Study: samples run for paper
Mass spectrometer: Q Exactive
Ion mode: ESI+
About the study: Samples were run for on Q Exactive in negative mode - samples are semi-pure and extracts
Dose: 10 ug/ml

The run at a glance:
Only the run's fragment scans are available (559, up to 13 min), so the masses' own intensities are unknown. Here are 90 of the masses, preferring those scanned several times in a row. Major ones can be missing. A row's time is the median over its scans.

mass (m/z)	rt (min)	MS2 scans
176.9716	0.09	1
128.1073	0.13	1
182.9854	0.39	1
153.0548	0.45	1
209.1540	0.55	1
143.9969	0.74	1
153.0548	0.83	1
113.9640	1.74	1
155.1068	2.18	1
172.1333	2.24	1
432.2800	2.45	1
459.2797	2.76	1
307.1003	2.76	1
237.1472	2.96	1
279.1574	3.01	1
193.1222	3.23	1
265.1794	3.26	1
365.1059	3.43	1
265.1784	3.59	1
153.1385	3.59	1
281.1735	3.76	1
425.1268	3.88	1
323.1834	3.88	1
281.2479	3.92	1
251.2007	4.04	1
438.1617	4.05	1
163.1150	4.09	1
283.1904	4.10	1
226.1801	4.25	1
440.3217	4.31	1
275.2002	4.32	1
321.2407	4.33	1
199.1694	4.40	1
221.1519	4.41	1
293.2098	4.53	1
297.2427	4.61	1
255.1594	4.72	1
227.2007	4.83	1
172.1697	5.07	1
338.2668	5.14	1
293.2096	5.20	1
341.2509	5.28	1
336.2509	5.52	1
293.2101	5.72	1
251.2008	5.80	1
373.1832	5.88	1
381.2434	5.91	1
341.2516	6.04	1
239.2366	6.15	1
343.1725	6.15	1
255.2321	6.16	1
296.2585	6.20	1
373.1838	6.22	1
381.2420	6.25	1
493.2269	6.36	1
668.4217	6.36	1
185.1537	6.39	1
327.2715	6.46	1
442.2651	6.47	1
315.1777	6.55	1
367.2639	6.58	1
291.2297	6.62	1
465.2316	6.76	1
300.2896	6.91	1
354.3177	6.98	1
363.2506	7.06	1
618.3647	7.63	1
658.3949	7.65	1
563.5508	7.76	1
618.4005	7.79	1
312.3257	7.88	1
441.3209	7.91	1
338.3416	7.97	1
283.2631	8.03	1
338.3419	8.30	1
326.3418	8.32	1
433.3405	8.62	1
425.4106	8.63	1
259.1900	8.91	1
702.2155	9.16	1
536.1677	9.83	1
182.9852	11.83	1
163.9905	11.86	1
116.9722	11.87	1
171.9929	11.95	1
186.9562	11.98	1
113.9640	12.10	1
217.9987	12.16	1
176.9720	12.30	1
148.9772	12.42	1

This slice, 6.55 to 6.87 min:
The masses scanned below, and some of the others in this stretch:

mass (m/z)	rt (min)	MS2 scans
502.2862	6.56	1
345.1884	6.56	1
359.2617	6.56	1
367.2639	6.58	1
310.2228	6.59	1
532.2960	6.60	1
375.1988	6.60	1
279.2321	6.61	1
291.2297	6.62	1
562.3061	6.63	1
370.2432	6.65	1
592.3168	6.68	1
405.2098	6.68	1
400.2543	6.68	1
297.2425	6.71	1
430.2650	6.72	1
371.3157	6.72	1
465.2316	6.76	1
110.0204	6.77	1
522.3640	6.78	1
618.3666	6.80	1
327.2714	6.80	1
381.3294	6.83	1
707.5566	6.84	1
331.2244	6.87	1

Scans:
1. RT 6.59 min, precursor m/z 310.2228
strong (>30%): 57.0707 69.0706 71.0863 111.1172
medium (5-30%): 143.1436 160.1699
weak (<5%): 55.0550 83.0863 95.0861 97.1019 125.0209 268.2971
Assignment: Ion C14H32NO6+, likely [M+NH4]+ of C14H28O6; structure open.
Fragment ions:
55.0550 C4H7+
57.0707 C4H9+
69.0706 C5H9+
71.0863 C5H11+
83.0863 C6H11+
95.0861 C7H11+
97.1019 C7H13+
111.1172 C8H15+
143.1436 C9H19O+
160.1699 C9H22NO+

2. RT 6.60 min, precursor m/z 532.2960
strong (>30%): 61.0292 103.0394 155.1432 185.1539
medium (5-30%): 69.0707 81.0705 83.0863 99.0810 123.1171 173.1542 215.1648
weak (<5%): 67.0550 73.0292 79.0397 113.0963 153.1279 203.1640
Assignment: By mass alone: 173.1542 C10H21O2+, 123.1171 C9H15+, 103.0394 C4H7O3+, 99.0810 C6H11O+, 83.0863 C6H11+, 81.0705 C6H9+, 69.0707 C5H9+, 61.0292 C2H5O2+. Formula: undetermined. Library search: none.

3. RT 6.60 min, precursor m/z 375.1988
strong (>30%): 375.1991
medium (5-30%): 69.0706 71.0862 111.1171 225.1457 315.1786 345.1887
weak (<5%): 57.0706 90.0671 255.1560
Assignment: Ion C16H32NaO8+, likely [M+Na]+ of C16H32O8; structure open.
Fragment ions:
57.0706 C4H9+
69.0706 C5H9+
71.0862 C5H11+
111.1171 C8H15+
315.1786 C14H28NaO6+ (loss of C2H4O2)
345.1887 C15H30NaO7+ (loss of CH2O)
375.1991 C16H32NaO8+ (precursor)

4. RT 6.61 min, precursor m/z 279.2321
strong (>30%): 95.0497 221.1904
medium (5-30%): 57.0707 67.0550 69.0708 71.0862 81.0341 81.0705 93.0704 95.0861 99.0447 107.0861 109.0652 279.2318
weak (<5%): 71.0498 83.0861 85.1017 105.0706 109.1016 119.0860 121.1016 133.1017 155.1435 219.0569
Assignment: The ion is C18H31O2+.
Fragment ions:
57.0707 C4H9+
67.0550 C5H7+
69.0708 C5H9+
71.0498 C4H7O+
71.0862 C5H11+
81.0341 C5H5O+
81.0705 C6H9+
83.0861 C6H11+
85.1017 C6H13+
93.0704 C7H9+
95.0497 C6H7O+
95.0861 C7H11+
99.0447 C5H7O2+
107.0861 C8H11+
109.0652 C7H9O+
133.1017 C10H13+
221.1904 C15H25O+ (loss of C3H6O)
279.2318 C18H31O2+ (precursor)

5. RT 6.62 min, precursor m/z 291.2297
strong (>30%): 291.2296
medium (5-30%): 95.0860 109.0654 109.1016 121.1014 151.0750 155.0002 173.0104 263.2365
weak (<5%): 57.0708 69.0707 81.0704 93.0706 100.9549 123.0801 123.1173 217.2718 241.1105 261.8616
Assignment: Precursor loses CO to 263.2365. By mass alone: 123.1173 C9H15+, 109.1016 C8H13+, 95.0860 C7H11+, 81.0704 C6H9+, 69.0707 C5H9+. Formula: undetermined. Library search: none.

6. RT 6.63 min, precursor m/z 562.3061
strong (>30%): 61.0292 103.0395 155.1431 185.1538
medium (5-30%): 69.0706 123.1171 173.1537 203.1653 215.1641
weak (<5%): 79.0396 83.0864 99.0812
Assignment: By mass alone: 123.1171 C9H15+, 103.0395 C4H7O3+, 69.0706 C5H9+, 61.0292 C2H5O2+. Ranked ion formulas (unconfirmed): C36H40N3O3+, score 0.11. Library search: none.

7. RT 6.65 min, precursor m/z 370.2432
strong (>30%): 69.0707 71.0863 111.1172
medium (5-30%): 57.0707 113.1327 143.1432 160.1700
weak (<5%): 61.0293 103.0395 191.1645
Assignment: Comes out with scan 3, and together they fit one molecule, C16H32O8, as [M+Na]+ there and [M+NH4]+ here. So this ion is probably C16H36NO8+.
Fragment ions:
57.0707 C4H9+
69.0707 C5H9+
71.0863 C5H11+
111.1172 C8H15+
113.1327 C8H17+
143.1432 C9H19O+
160.1700 C9H22NO+

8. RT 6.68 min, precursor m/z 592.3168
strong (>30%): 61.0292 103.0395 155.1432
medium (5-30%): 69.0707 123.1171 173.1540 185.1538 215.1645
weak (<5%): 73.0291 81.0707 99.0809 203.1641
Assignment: Best ion formula, uncertain: C24H50NO15+.
Fragment ions:
61.0292 C2H5O2+
69.0707 C5H9+
81.0707 C6H9+
103.0395 C4H7O3+
123.1171 C9H15+
155.1432 C10H19O+
173.1540 C10H21O2+
185.1538 C11H21O2+
215.1645 C12H23O3+

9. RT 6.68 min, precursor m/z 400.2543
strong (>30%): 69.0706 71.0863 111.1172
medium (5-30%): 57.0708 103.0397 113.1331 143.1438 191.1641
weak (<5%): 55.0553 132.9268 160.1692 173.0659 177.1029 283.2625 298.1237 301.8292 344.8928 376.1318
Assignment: Ranked ion formulas (unconfirmed): C17H38NO9+, score 0.61. Top candidate: [M+NH4]+ of C17H34O9. Assuming C17H38NO9+: fragments: 191.1641 C10H23O3+, 143.1438 C9H19O+, 113.1331 C8H17+, 111.1172 C8H15+, 103.0397 C4H7O3+, 71.0863 C5H11+, 69.0706 C5H9+, 57.0708 C4H9+, 55.0553 C4H7+. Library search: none.

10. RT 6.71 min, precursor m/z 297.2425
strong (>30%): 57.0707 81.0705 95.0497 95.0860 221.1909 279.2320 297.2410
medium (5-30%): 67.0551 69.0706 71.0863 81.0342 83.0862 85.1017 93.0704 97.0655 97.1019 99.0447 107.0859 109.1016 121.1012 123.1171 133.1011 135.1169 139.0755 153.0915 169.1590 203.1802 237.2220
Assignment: The ion is C18H33O3+.
Fragment ions:
57.0707 C4H9+
67.0551 C5H7+
69.0706 C5H9+
71.0863 C5H11+
81.0342 C5H5O+
81.0705 C6H9+
83.0862 C6H11+
85.1017 C6H13+
93.0704 C7H9+
95.0497 C6H7O+
95.0860 C7H11+
97.0655 C6H9O+
97.1019 C7H13+
99.0447 C5H7O2+
107.0859 C8H11+
109.1016 C8H13+
121.1012 C9H13+
123.1171 C9H15+
133.1011 C10H13+
135.1169 C10H15+
139.0755 C8H11O2+
153.0915 C9H13O2+
169.1590 C11H21O+
203.1802 C15H23+
221.1909 C15H25O+ (loss of C3H8O2)
237.2220 C16H29O+ (loss of C2H4O2)
279.2320 C18H31O2+ (loss of H2O)
297.2410 C18H33O3+ (precursor)

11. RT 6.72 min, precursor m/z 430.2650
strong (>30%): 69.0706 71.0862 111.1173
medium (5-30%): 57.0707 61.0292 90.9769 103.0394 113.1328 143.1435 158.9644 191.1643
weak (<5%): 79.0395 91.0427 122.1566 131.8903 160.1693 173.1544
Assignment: Ranked ion formulas (unconfirmed): C18H40NO10+, score 0.73. Top candidate: [M+NH4]+ of C18H36O10. Assuming C18H40NO10+: assigned product ions: 191.1643 C10H23O3+, 160.1693 C9H22NO+, 143.1435 C9H19O+, 113.1328 C8H17+, 111.1173 C8H15+, 103.0394 C4H7O3+, 71.0862 C5H11+, 69.0706 C5H9+, 61.0292 C2H5O2+, 57.0707 C4H9+. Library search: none.

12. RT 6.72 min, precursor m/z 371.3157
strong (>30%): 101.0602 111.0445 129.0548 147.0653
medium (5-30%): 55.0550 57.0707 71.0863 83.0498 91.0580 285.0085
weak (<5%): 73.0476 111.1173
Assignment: [M+H]+, C22H42O4, CCCCC(CC)COC(=O)CCCCC(=O)OCC(CC)CCCC, Di(2-ethylhexyl) adipate [level 2]. Compound class: Fatty Acyls.
Fragment ions:
55.0550 C4H7+
57.0707 C4H9+ from *CCCC
71.0863 C5H11+
83.0498 C5H7O+
101.0602 C5H9O2+
111.0445 C6H7O2+
129.0548 C6H9O3+
147.0653 C6H11O4+

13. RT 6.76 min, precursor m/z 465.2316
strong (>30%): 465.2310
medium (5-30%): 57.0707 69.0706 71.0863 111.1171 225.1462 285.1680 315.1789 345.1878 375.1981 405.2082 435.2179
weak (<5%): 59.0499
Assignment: Precursor loses C6H12O6 to 285.1680. By mass alone: 111.1171 C8H15+, 71.0863 C5H11+, 69.0706 C5H9+, 59.0499 C3H7O+, 57.0707 C4H9+. Formula: undetermined. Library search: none.

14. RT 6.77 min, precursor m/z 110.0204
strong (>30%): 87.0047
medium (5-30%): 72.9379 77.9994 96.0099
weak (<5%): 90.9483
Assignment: Likely inorganic or metal-containing ion. This scan alone may not settle the call.

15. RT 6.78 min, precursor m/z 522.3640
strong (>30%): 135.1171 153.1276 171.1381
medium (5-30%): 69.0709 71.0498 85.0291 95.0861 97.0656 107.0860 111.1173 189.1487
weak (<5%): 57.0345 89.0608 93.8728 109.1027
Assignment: Likely Rha-C10-C10, CCCCCCCC(CC(=O)O)OC(=O)CC(CCCCCCC)OC1OC(C)C(O)C(O)C1O or a close isomer (C26H48O9, [M+NH4]+).
Fragment ions:
57.0345 C3H5O+
69.0709 C5H9+
71.0498 C4H7O+
85.0291 C4H5O2+
95.0861 C7H11+
97.0656 C6H9O+
107.0860 C8H11+
111.1173 C8H15+
135.1171 C10H15+
153.1276 C10H17O+
171.1381 C10H19O2+
189.1487 C10H21O3+

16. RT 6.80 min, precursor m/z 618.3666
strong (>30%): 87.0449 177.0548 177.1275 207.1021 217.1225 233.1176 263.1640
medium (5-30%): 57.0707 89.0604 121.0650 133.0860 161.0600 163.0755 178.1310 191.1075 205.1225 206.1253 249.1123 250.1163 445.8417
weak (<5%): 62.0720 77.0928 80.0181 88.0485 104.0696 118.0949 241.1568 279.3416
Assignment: By mass alone: 121.0650 C8H9O+, 89.0604 C4H9O2+, 87.0449 C4H7O2+, 57.0707 C4H9+. Formula: undetermined. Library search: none.

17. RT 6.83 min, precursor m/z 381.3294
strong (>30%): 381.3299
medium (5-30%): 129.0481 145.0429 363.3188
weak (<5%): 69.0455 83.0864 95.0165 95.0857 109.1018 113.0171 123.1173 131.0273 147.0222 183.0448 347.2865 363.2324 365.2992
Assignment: By mass alone: 123.1173 C9H15+, 83.0864 C6H11+, 69.0455 C3H5N2+. Formula: undetermined. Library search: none.

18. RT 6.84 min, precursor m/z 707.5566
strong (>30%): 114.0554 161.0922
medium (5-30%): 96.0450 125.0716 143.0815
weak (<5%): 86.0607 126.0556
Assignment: Ranked ion formulas (unconfirmed): C41H75N2O7+, score 0.70. Assuming C41H75N2O7+: fragment formulas: 161.0922 C6H13N2O3+, 143.0815 C6H11N2O2+, 125.0716 C6H9N2O+, 114.0554 C5H8NO2+, 96.0450 C5H6NO+. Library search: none.

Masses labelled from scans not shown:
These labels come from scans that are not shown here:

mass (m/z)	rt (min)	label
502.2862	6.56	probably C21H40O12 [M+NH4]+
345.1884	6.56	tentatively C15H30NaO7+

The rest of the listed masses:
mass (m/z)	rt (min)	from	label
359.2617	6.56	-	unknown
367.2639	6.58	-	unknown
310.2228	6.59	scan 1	probably C14H28O6 [M+NH4]+
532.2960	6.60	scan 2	unknown
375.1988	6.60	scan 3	probably C16H32O8 [M+Na]+
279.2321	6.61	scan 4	C18H31O2+
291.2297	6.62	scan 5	unknown
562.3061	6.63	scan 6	unknown
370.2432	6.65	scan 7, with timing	probably [M+NH4]+ of the molecule that gives 375.1988 (C16H32O8)
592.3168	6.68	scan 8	tentatively C24H50NO15+
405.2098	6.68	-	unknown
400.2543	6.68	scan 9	unknown
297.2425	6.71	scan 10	C18H33O3+
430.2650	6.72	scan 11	unknown
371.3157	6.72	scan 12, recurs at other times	putatively Di(2-ethylhexyl) adipate, C22H42O4 [M+H]+, usually a lab contaminant (perhaps background, or a peak's tail)
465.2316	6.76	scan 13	unknown
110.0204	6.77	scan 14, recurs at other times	probably an inorganic or metal-containing ion (perhaps background, or a peak's tail)
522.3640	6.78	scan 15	likely Rha-C10-C10 or an isomer, C26H48O9 [M+NH4]+
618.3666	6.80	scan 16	unknown
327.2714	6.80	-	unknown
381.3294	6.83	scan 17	unknown
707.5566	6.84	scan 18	unknown
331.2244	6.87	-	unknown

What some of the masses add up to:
- At 6.60 min, 2 masses probably come from one molecule, C16H32O8: 375.1988 [M+Na]+ and 370.2432 [M+NH4]+.